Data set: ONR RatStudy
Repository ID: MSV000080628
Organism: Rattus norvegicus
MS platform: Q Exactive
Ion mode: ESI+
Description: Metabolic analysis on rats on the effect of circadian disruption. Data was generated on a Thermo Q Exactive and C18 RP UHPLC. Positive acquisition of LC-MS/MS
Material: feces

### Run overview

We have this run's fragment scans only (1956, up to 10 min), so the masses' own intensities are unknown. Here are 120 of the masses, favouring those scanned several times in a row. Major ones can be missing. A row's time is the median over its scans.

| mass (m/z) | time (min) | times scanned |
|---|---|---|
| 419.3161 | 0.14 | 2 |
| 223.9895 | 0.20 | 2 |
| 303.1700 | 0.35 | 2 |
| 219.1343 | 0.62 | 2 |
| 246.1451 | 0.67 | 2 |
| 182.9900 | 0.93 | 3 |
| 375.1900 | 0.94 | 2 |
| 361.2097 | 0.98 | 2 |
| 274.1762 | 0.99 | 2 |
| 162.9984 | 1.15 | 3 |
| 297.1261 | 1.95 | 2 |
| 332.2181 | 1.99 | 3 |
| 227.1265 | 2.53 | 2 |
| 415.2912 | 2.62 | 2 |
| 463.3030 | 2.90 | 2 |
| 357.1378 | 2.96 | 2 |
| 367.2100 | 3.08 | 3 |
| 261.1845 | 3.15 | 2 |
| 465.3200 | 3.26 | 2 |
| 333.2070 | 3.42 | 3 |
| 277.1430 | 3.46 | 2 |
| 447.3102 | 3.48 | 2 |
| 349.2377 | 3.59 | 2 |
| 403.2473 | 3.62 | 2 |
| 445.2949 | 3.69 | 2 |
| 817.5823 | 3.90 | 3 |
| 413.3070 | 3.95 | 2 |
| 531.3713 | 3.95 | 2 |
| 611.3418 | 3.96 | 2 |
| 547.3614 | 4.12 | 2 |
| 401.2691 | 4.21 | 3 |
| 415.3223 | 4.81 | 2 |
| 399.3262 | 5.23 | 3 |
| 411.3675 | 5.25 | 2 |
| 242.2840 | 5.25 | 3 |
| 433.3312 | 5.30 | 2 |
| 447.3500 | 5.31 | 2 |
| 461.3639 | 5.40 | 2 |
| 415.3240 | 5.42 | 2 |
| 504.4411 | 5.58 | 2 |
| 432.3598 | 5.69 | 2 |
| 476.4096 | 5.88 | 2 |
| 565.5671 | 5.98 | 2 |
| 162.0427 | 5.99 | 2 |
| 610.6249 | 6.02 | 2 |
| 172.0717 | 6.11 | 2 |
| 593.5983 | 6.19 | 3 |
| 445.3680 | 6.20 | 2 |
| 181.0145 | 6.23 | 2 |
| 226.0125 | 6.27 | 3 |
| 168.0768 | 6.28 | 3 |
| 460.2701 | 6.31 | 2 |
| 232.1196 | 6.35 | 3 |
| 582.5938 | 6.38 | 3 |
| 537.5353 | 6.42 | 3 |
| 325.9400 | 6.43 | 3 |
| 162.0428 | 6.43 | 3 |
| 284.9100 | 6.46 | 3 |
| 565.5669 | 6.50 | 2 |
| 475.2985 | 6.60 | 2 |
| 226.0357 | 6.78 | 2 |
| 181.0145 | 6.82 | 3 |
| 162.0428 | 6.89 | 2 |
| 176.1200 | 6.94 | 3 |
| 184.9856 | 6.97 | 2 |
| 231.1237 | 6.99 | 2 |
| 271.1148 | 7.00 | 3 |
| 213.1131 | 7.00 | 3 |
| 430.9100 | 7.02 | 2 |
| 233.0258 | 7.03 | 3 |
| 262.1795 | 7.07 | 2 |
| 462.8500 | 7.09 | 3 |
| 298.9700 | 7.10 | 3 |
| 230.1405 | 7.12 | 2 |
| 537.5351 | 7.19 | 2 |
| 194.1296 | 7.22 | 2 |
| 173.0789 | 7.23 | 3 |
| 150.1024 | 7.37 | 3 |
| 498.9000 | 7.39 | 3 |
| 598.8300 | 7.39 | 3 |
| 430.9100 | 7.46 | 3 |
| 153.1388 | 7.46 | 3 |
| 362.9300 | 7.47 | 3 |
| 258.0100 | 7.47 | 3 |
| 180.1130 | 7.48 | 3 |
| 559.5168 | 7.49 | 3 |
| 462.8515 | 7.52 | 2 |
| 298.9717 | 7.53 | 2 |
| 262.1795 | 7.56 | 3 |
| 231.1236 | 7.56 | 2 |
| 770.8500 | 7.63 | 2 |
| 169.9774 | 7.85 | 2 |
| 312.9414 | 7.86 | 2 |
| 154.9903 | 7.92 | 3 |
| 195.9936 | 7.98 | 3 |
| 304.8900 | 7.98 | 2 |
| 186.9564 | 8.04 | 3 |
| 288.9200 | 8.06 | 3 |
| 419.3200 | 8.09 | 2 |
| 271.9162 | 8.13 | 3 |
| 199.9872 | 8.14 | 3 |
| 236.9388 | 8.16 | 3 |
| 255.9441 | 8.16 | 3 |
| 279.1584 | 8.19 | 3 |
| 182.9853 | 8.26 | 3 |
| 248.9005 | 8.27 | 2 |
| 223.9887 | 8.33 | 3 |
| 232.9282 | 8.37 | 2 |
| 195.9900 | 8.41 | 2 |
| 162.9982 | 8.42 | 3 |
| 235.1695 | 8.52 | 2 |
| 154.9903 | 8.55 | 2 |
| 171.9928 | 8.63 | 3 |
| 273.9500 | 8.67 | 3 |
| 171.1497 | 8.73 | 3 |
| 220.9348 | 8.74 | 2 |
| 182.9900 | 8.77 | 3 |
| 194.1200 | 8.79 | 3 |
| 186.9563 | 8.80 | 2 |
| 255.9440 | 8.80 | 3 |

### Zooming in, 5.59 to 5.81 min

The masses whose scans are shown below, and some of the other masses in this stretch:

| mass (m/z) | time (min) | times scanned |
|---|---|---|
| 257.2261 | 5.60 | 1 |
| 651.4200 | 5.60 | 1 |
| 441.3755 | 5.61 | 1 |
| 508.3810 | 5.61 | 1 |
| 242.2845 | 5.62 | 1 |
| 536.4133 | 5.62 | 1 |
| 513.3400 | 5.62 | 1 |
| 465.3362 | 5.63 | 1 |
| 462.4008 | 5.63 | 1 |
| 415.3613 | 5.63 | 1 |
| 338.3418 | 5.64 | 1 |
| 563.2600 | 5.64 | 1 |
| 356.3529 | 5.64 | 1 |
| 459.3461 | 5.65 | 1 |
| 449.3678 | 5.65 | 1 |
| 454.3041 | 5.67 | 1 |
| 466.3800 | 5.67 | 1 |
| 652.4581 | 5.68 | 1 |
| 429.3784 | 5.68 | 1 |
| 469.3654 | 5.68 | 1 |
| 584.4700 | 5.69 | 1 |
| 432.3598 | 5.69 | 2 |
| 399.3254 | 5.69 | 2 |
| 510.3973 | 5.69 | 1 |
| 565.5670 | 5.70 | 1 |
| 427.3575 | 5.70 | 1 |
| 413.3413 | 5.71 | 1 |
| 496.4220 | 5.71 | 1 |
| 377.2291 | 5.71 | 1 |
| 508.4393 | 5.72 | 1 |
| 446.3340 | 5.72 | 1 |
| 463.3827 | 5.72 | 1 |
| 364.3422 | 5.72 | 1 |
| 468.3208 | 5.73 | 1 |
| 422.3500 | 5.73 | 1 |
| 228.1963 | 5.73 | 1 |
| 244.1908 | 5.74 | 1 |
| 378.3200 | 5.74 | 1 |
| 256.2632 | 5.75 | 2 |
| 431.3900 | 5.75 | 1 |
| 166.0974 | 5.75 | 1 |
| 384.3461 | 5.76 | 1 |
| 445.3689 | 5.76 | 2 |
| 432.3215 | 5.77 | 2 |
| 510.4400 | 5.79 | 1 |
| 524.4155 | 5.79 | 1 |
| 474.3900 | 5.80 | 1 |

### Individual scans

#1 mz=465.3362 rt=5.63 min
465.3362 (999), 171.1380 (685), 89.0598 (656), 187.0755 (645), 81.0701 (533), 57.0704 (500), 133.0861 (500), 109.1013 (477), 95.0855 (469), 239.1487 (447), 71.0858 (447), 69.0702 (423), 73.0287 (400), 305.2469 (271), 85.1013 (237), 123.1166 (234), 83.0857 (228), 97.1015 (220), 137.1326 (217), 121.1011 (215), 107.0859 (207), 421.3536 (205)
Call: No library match. Tentative formulas, best first: C24H50O6P+ 0.08. By mass alone: 137.1326 C10H17+, 123.1166 C9H15+, 121.1011 C9H13+, 109.1013 C8H13+, 107.0859 C8H11+, 97.1015 C7H13+, 95.0855 C7H11+, 89.0598 C4H9O2+, 85.1013 C6H13+, 83.0857 C6H11+, 81.0701 C6H9+, 73.0287 C3H5O2+, 71.0858 C5H11+, 69.0702 C5H9+, 57.0704 C4H9+.

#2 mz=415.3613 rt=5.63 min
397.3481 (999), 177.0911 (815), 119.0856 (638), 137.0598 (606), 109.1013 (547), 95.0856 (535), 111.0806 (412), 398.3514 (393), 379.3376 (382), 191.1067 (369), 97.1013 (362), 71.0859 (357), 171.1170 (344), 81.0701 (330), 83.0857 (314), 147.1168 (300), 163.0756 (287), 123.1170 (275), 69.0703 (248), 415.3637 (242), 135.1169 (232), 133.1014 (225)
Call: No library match. Tentative formulas, best first: C25H51O2S+ 0.77. The first would be C25H50O2S as [M+H]+. Under C25H51O2S+: fragment formulas: 397.3481 C25H49OS+, 379.3376 C25H47S+, 147.1168 C11H15+, 135.1169 C10H15+, 133.1014 C10H13+, 123.1170 C9H15+, 119.0856 C9H11+, 111.0806 C7H11O+, 109.1013 C8H13+, 97.1013 C7H13+, 95.0856 C7H11+, 83.0857 C6H11+, 81.0701 C6H9+, 71.0859 C5H11+, 69.0703 C5H9+.

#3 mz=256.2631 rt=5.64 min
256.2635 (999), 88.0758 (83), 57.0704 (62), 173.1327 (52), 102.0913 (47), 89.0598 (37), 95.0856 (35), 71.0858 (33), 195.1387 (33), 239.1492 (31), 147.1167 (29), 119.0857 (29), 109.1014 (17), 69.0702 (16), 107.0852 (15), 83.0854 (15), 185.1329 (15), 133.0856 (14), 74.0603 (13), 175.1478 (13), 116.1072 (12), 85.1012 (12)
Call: [M+H]+ of C16H33NO; a weak lead is Palmitamide, CCCCCCCCCCCCCCCC(N)=O or something close to it.
Peak formulas, by exact mass:
256.2635 C16H34NO+ (precursor)
116.1072 C6H14NO+
109.1014 C8H13+
107.0852 C8H11+
102.0913 C5H12NO+
95.0856 C7H11+
88.0758 C4H10NO+
85.1012 C6H13+
83.0854 C6H11+
74.0603 C3H8NO+
71.0858 C5H11+
69.0702 C5H9+
57.0704 C4H9+
Candidates for C16H33NO [M+H]+, with the chance of each:
Palmitamide, CCCCCCCCCCCCCCCC(N)=O, p=26%
none of these, p=74%

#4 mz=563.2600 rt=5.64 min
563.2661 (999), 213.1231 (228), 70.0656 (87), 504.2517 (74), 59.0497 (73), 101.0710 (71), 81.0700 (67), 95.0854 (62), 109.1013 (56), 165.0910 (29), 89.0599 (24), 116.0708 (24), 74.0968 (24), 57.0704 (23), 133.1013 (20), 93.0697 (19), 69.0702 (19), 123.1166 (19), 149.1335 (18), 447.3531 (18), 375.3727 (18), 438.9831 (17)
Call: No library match. Formula: undetermined. By mass alone: 149.1335 C11H17+, 133.1013 C10H13+, 123.1166 C9H15+, 116.0708 C5H10NO2+, 109.1013 C8H13+, 101.0710 C4H9N2O+, 95.0854 C7H11+, 93.0697 C7H9+, 89.0599 C4H9O2+, 81.0700 C6H9+, 74.0968 C4H12N+, 70.0656 C4H8N+, 69.0702 C5H9+, 59.0497 C3H7O+, 57.0704 C4H9+.

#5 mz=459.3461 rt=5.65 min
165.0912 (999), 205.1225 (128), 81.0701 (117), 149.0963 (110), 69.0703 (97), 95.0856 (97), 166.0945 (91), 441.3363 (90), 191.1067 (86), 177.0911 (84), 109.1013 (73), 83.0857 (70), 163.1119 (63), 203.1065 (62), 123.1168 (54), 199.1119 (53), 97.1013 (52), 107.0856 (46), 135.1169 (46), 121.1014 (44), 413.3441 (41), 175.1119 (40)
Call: Ion C29H47O4+, likely [M+H]+ of C29H46O4; structure open.
Peak formulas, by exact mass:
441.3363 C29H45O3+ (loss of H2O)
413.3441 C28H45O2+ (loss of CH2O2)
205.1225 C13H17O2+
203.1065 C13H15O2+
199.1119 C14H15O+
191.1067 C12H15O2+
177.0911 C11H13O2+
165.0912 C10H13O2+
163.1119 C11H15O+
149.0963 C10H13O+
135.1169 C10H15+
123.1168 C9H15+
121.1014 C9H13+
109.1013 C8H13+
107.0856 C8H11+
97.1013 C7H13+
95.0856 C7H11+
83.0857 C6H11+
81.0701 C6H9+
69.0703 C5H9+
Candidates for C29H46O4 [M+H]+, with the chance of each:
CC(=CCCC(C)CCCC(C)CCCC1(C)CCc2c(C)c(O)c(C)c(C)c2O1)C(=O)O (in silico), p=14%
Cc1c(C)c2c(c(C=O)c1O)CCC(C)(C(=O)CCC(C)CCCC(C)CCCC(C)C)O2, p=10%
none of these, p=76%

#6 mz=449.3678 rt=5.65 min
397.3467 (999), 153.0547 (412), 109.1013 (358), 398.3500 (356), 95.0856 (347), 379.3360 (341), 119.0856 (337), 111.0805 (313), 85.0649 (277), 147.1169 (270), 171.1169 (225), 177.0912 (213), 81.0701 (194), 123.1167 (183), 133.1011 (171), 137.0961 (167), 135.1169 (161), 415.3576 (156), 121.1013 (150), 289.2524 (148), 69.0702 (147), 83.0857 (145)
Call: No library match. Formula: undetermined. By mass alone: 171.1169 C13H15+, 147.1169 C11H15+, 135.1169 C10H15+, 133.1011 C10H13+, 123.1167 C9H15+, 121.1013 C9H13+, 119.0856 C9H11+, 109.1013 C8H13+, 95.0856 C7H11+, 83.0857 C6H11+, 81.0701 C6H9+, 69.0702 C5H9+.

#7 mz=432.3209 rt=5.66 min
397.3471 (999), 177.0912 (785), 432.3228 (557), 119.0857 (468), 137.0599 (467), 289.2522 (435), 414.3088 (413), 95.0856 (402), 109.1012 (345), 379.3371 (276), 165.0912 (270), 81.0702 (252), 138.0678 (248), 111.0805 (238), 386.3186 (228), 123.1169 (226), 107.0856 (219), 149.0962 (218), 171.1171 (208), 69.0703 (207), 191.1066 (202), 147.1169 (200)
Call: Tentative composition C27H43O4+. The selected precursor is its M+1 isotope peak.

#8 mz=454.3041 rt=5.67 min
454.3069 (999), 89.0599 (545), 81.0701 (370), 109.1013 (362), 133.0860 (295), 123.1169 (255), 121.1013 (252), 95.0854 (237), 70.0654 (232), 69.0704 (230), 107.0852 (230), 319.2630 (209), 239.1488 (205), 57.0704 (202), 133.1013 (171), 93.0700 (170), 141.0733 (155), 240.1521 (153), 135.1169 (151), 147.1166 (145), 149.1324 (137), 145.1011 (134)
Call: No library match. Formula: undetermined. By mass alone: 149.1324 C11H17+, 147.1166 C11H15+, 145.1011 C11H13+, 135.1169 C10H15+, 133.1013 C10H13+, 123.1169 C9H15+, 121.1013 C9H13+, 109.1013 C8H13+, 107.0852 C8H11+, 95.0854 C7H11+, 93.0700 C7H9+, 89.0599 C4H9O2+, 81.0701 C6H9+, 70.0654 C4H8N+, 69.0704 C5H9+, 57.0704 C4H9+.

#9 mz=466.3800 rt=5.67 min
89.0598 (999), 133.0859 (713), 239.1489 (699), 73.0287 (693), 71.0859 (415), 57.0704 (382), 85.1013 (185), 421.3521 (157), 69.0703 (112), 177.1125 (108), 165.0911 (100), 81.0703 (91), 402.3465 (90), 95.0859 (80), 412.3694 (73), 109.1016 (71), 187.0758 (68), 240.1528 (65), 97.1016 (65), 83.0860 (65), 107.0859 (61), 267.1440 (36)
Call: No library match. Formula: undetermined. By mass alone: 109.1016 C8H13+, 107.0859 C8H11+, 97.1016 C7H13+, 95.0859 C7H11+, 89.0598 C4H9O2+, 85.1013 C6H13+, 83.0860 C6H11+, 81.0703 C6H9+, 73.0287 C3H5O2+, 71.0859 C5H11+, 69.0703 C5H9+, 57.0704 C4H9+.

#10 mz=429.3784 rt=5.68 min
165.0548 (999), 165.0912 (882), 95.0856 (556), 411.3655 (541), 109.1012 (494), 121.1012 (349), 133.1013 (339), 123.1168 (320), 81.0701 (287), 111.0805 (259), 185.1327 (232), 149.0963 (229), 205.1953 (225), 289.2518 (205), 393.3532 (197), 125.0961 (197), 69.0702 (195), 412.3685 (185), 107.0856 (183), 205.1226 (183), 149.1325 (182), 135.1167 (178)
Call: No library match. Formula: undetermined. By mass alone: 149.1325 C11H17+, 135.1167 C10H15+, 133.1013 C10H13+, 123.1168 C9H15+, 121.1012 C9H13+, 109.1012 C8H13+, 107.0856 C8H11+, 95.0856 C7H11+, 81.0701 C6H9+, 69.0702 C5H9+.

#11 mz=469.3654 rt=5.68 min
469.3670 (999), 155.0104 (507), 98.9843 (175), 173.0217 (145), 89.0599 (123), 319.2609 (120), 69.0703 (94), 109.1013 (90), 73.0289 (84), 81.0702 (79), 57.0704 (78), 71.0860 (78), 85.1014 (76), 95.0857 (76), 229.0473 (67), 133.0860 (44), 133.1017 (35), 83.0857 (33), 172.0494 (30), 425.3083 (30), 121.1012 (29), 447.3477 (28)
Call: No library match. Formula: undetermined. By mass alone: 133.1017 C10H13+, 121.1012 C9H13+, 109.1013 C8H13+, 95.0857 C7H11+, 89.0599 C4H9O2+, 85.1014 C6H13+, 83.0857 C6H11+, 81.0702 C6H9+, 73.0289 C3H5O2+, 71.0860 C5H11+, 69.0703 C5H9+, 57.0704 C4H9+.

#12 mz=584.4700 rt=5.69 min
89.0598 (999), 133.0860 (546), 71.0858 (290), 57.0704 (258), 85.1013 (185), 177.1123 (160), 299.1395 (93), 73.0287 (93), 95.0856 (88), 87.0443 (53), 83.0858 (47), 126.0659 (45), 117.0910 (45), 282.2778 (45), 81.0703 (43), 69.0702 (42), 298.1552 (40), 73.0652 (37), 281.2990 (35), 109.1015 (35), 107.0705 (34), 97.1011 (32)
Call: [M+NH4]+ of C30H62O9; a weak lead is CCCCCCCCCCCCCCOCCOCCOCCOCCOCCOCCOCCOCCO or something close to it. Class: Organooxygen compounds.
Peak formulas, by exact mass:
282.2778 C18H36NO+
177.1123 C8H17O4+
133.0860 C6H13O3+
117.0910 C6H13O2+
95.0856 C7H11+
89.0598 C4H9O2+
87.0443 C4H7O2+
85.1013 C6H13+
83.0858 C6H11+
81.0703 C6H9+
73.0287 C3H5O2+
71.0858 C5H11+
69.0702 C5H9+
57.0704 C4H9+

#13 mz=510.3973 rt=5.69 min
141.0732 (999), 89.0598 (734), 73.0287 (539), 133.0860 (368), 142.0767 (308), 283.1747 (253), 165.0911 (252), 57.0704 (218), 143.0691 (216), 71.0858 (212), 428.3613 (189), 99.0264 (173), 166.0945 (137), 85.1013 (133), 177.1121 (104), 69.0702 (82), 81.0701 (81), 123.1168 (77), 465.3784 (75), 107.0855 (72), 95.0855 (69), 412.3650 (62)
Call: Ion C26H56NO8+, likely [M+NH4]+ of C26H52O8; structure open. A better scan would help confirm this.
Peak formulas, by exact mass:
465.3784 C25H53O7+ (loss of CH3NO)
283.1747 C12H27O7+
177.1121 C8H17O4+
165.0911 C10H13O2+
133.0860 C6H13O3+
123.1168 C9H15+
107.0855 C8H11+
95.0855 C7H11+
89.0598 C4H9O2+
85.1013 C6H13+
81.0701 C6H9+
73.0287 C3H5O2+
71.0858 C5H11+
69.0702 C5H9+
57.0704 C4H9+

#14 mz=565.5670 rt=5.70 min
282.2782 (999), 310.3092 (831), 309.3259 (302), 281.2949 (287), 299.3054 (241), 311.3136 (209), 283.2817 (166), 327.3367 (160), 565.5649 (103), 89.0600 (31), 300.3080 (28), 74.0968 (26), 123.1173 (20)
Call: [M+H]+ of C36H72N2O2; probably N-[2-(hexadecanoylamino)ethyl]octadecanamide, CCCCCCCCCCCCCCCCCC(=O)NCCNC(=O)CCCCCCCCCCCCCCC or a near isomer. Class: Fatty Acyls.
Peak formulas, by exact mass:
565.5649 C36H73N2O2+ (precursor)
327.3367 C20H43N2O+
310.3092 C20H40NO+
309.3259 C20H41N2+
299.3054 C18H39N2O+
282.2782 C18H36NO+
281.2949 C18H37N2+

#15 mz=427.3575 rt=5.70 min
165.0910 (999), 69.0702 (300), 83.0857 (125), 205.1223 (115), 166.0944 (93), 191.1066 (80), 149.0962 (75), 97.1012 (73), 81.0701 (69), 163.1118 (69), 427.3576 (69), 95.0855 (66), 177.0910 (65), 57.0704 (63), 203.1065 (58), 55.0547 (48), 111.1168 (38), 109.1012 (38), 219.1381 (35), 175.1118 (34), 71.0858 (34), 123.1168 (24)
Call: Ion C29H47O2+, likely [M+H]+ of C29H46O2; structure open. Class: Prenol lipids.
Peak formulas, by exact mass:
427.3576 C29H47O2+ (precursor)
205.1223 C13H17O2+
203.1065 C13H15O2+
191.1066 C12H15O2+
177.0910 C11H13O2+
165.0910 C10H13O2+
163.1118 C11H15O+
149.0962 C10H13O+
97.1012 C7H13+
95.0855 C7H11+
83.0857 C6H11+
81.0701 C6H9+
69.0702 C5H9+
57.0704 C4H9+
55.0547 C4H7+
Candidates for C29H46O2 [M+H]+, with the chance of each:
CC(C)=CCCC(C)=CCCC(C)CCCC1(C)CCc2c(C)c(O)c(C)c(C)c2O1, p=49%
none of these, p=51%

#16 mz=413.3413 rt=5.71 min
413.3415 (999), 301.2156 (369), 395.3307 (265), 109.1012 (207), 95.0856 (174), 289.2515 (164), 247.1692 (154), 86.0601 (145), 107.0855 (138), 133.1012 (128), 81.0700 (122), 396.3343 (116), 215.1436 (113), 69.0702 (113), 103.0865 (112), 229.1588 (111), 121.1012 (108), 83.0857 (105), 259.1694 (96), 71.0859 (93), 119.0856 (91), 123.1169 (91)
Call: Composition C28H45O2+; not identified further. A better scan would help confirm this.
Peak formulas, by exact mass:
413.3415 C28H45O2+ (precursor)
395.3307 C28H43O+ (loss of H2O)
301.2156 C20H29O2+
289.2515 C20H33O+
259.1694 C17H23O2+
247.1692 C16H23O2+
229.1588 C16H21O+
215.1436 C15H19O+
133.1012 C10H13+
123.1169 C9H15+
121.1012 C9H13+
119.0856 C9H11+
109.1012 C8H13+
107.0855 C8H11+
95.0856 C7H11+
83.0857 C6H11+
81.0700 C6H9+
71.0859 C5H11+
69.0702 C5H9+
Candidates for C28H44O2 [M+H]+, with the chance of each:
C=C(CCC(C)C1CC(=O)C2=C3CCC4CC(O)CCC4(C)C3CCC21C)C(C)C (in silico), p=4%
CC(C)CCCC(C)C1CCC2C3CC(=O)C45CC4C(=O)CCC5(C)C3CCC12C, p=4%
1alpha-hydroxyvitamin D2, C=C1C(=CC=C2CCCC3(C)C2CCC3C(C)C=CC(C)C(C)C)CC(O)CC1O, p=4%
C=C1C(O)CCC2(C)C1CCC1=C3C(=O)CC(C(C)CCCC(C)C)C3(C)CCC12 (in silico), p=3%
none of these, p=85%

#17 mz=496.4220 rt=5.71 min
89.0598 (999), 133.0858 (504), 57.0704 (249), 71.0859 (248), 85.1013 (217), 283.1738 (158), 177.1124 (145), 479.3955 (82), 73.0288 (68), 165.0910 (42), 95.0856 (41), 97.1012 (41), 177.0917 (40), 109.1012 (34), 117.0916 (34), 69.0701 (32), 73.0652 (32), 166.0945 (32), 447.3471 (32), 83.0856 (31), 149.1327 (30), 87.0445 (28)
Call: [M+NH4]+ of C26H54O7; a weak lead is 3,6,9,12,15,18-Hexaoxadotriacontan-1-ol, CCCCCCCCCCCCCCOCCOCCOCCOCCOCCOCCO or something close to it.
Peak formulas, by exact mass:
479.3955 C26H55O7+ (loss of NH3)
283.1738 C12H27O7+
177.0917 C11H13O2+
165.0910 C10H13O2+
97.1012 C7H13+
95.0856 C7H11+
85.1013 C6H13+
73.0288 C3H5O2+
71.0859 C5H11+
57.0704 C4H9+

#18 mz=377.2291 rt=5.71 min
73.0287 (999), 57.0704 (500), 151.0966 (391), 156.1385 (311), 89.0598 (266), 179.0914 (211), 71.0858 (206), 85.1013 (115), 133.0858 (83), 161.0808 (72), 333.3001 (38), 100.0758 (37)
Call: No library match. Tentative formulas, best first: C17H33N2O7+ 0.38. By mass alone: 89.0598 C4H9O2+, 85.1013 C6H13+, 73.0287 C3H5O2+, 71.0858 C5H11+, 57.0704 C4H9+.

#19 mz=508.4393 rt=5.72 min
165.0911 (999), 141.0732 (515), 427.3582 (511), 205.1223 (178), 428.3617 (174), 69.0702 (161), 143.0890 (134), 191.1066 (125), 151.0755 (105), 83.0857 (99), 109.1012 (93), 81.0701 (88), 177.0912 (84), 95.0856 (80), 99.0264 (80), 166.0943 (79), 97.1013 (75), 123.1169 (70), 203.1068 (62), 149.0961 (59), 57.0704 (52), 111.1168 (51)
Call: Tentative composition C31H58NO4+. A better scan would help confirm this.
Peak formulas, by exact mass:
427.3582 C29H47O2+
205.1223 C13H17O2+
203.1068 C13H15O2+
191.1066 C12H15O2+
177.0912 C11H13O2+
165.0911 C10H13O2+
151.0755 C9H11O2+
149.0961 C10H13O+
123.1169 C9H15+
111.1168 C8H15+
109.1012 C8H13+
97.1013 C7H13+
95.0856 C7H11+
83.0857 C6H11+
81.0701 C6H9+
69.0702 C5H9+
57.0704 C4H9+

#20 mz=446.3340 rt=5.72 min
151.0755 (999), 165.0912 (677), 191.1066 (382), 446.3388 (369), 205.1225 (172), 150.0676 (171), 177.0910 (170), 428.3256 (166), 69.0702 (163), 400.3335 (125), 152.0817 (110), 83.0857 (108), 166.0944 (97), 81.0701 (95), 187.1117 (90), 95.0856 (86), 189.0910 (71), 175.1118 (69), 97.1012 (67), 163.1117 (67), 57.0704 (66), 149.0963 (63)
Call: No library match. Formula: undetermined. Mass differences fit H2O to 428.3256. By mass alone: 97.1012 C7H13+, 95.0856 C7H11+, 83.0857 C6H11+, 81.0701 C6H9+, 69.0702 C5H9+, 57.0704 C4H9+.

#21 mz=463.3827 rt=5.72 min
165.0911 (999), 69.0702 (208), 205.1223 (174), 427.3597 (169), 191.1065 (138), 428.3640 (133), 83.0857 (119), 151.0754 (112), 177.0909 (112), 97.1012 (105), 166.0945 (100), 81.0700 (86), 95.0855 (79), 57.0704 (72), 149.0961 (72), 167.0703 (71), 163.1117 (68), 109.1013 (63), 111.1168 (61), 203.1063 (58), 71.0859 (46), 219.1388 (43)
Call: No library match. Formula: undetermined. Mass differences fit 2 H2O to 427.3597. By mass alone: 111.1168 C8H15+, 109.1013 C8H13+, 97.1012 C7H13+, 95.0855 C7H11+, 83.0857 C6H11+, 81.0700 C6H9+, 69.0702 C5H9+, 57.0704 C4H9+.

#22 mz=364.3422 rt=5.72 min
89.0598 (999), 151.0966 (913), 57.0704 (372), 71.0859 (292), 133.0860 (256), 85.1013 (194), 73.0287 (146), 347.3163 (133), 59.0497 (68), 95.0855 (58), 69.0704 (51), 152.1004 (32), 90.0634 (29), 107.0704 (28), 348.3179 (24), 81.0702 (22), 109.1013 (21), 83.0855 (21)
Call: [M+NH4]+ of C20H42O4; probably 2-[2-(2-tetradecoxyethoxy)ethoxy]ethanol, CCCCCCCCCCCCCCOCCOCCOCCO or a near isomer. Class: Organooxygen compounds.
Peak formulas, by exact mass:
347.3163 C20H43O4+ (loss of NH3)
151.0966 C6H15O4+
95.0855 C7H11+
85.1013 C6H13+
73.0287 C3H5O2+
71.0859 C5H11+
69.0704 C5H9+
59.0497 C3H7O+
57.0704 C4H9+

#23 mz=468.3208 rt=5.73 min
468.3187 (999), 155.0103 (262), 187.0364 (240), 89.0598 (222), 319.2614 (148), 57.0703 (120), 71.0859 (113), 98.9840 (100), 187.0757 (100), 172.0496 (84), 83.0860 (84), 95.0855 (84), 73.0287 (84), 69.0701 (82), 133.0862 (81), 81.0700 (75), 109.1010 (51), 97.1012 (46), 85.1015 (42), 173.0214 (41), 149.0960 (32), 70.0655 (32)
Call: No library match. Formula: undetermined. By mass alone: 109.1010 C8H13+, 97.1012 C7H13+, 95.0855 C7H11+, 89.0598 C4H9O2+, 85.1015 C6H13+, 83.0860 C6H11+, 81.0700 C6H9+, 73.0287 C3H5O2+, 71.0859 C5H11+, 70.0655 C4H8N+, 69.0701 C5H9+, 57.0703 C4H9+.

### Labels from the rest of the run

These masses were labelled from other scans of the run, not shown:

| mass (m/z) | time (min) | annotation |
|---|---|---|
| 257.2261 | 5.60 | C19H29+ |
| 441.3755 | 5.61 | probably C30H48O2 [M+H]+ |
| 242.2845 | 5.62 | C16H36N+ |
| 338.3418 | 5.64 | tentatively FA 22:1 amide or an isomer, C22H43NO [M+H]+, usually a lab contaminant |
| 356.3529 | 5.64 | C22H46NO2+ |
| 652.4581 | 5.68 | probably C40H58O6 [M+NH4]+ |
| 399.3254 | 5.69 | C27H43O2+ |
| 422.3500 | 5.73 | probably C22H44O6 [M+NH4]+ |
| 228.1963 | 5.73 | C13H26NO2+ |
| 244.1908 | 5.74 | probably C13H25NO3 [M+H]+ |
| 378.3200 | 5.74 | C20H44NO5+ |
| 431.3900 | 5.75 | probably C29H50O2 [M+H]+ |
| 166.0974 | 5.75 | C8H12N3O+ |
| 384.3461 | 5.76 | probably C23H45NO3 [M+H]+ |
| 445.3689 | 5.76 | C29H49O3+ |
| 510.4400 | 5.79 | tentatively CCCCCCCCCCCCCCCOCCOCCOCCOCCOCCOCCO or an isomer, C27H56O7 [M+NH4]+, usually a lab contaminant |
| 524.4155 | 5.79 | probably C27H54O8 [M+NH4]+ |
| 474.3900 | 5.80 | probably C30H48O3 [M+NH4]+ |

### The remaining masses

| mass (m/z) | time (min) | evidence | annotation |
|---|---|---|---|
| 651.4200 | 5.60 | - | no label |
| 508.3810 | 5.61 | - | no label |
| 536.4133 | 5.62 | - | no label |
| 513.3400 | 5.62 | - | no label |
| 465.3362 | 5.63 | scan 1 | no label |
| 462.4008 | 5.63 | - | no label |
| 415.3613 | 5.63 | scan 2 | no label |
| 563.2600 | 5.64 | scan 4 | no label |
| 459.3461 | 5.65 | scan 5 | probably C29H46O4 [M+H]+ |
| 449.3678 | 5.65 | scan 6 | no label |
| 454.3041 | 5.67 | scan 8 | no label |
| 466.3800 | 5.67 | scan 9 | no label |
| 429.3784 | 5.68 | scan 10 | no label |
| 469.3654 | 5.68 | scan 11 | no label |
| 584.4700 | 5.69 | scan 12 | tentatively CCCCCCCCCCCCCCOCCOCCOCCOCCOCCOCCOCCOCCO or an isomer, C30H62O9 [M+NH4]+, usually a lab contaminant |
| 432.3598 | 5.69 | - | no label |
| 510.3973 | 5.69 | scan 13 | probably C26H52O8 [M+NH4]+ |
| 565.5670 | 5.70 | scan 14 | likely N-[2-(hexadecanoylamino)ethyl]octadecanamide or an isomer, C36H72N2O2 [M+H]+, usually a lab contaminant |
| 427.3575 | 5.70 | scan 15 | probably C29H46O2 [M+H]+ |
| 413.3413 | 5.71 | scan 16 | probably C28H45O2+ |
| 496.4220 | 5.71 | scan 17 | tentatively 3,6,9,12,15,18-Hexaoxadotriacontan-1-ol or an isomer, C26H54O7 [M+NH4]+, usually a lab contaminant |
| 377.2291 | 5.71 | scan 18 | no label |
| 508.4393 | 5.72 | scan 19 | tentatively C31H58NO4+ |
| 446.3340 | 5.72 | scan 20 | no label |
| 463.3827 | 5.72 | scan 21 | no label |
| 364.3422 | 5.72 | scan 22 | likely 2-[2-(2-tetradecoxyethoxy)ethoxy]ethanol or an isomer, C20H42O4 [M+NH4]+, usually a lab contaminant |
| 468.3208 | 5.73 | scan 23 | no label |
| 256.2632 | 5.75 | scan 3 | tentatively Palmitamide or an isomer, C16H33NO [M+H]+, usually a lab contaminant |
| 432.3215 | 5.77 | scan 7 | perhaps an isotope peak of C27H43O4+ |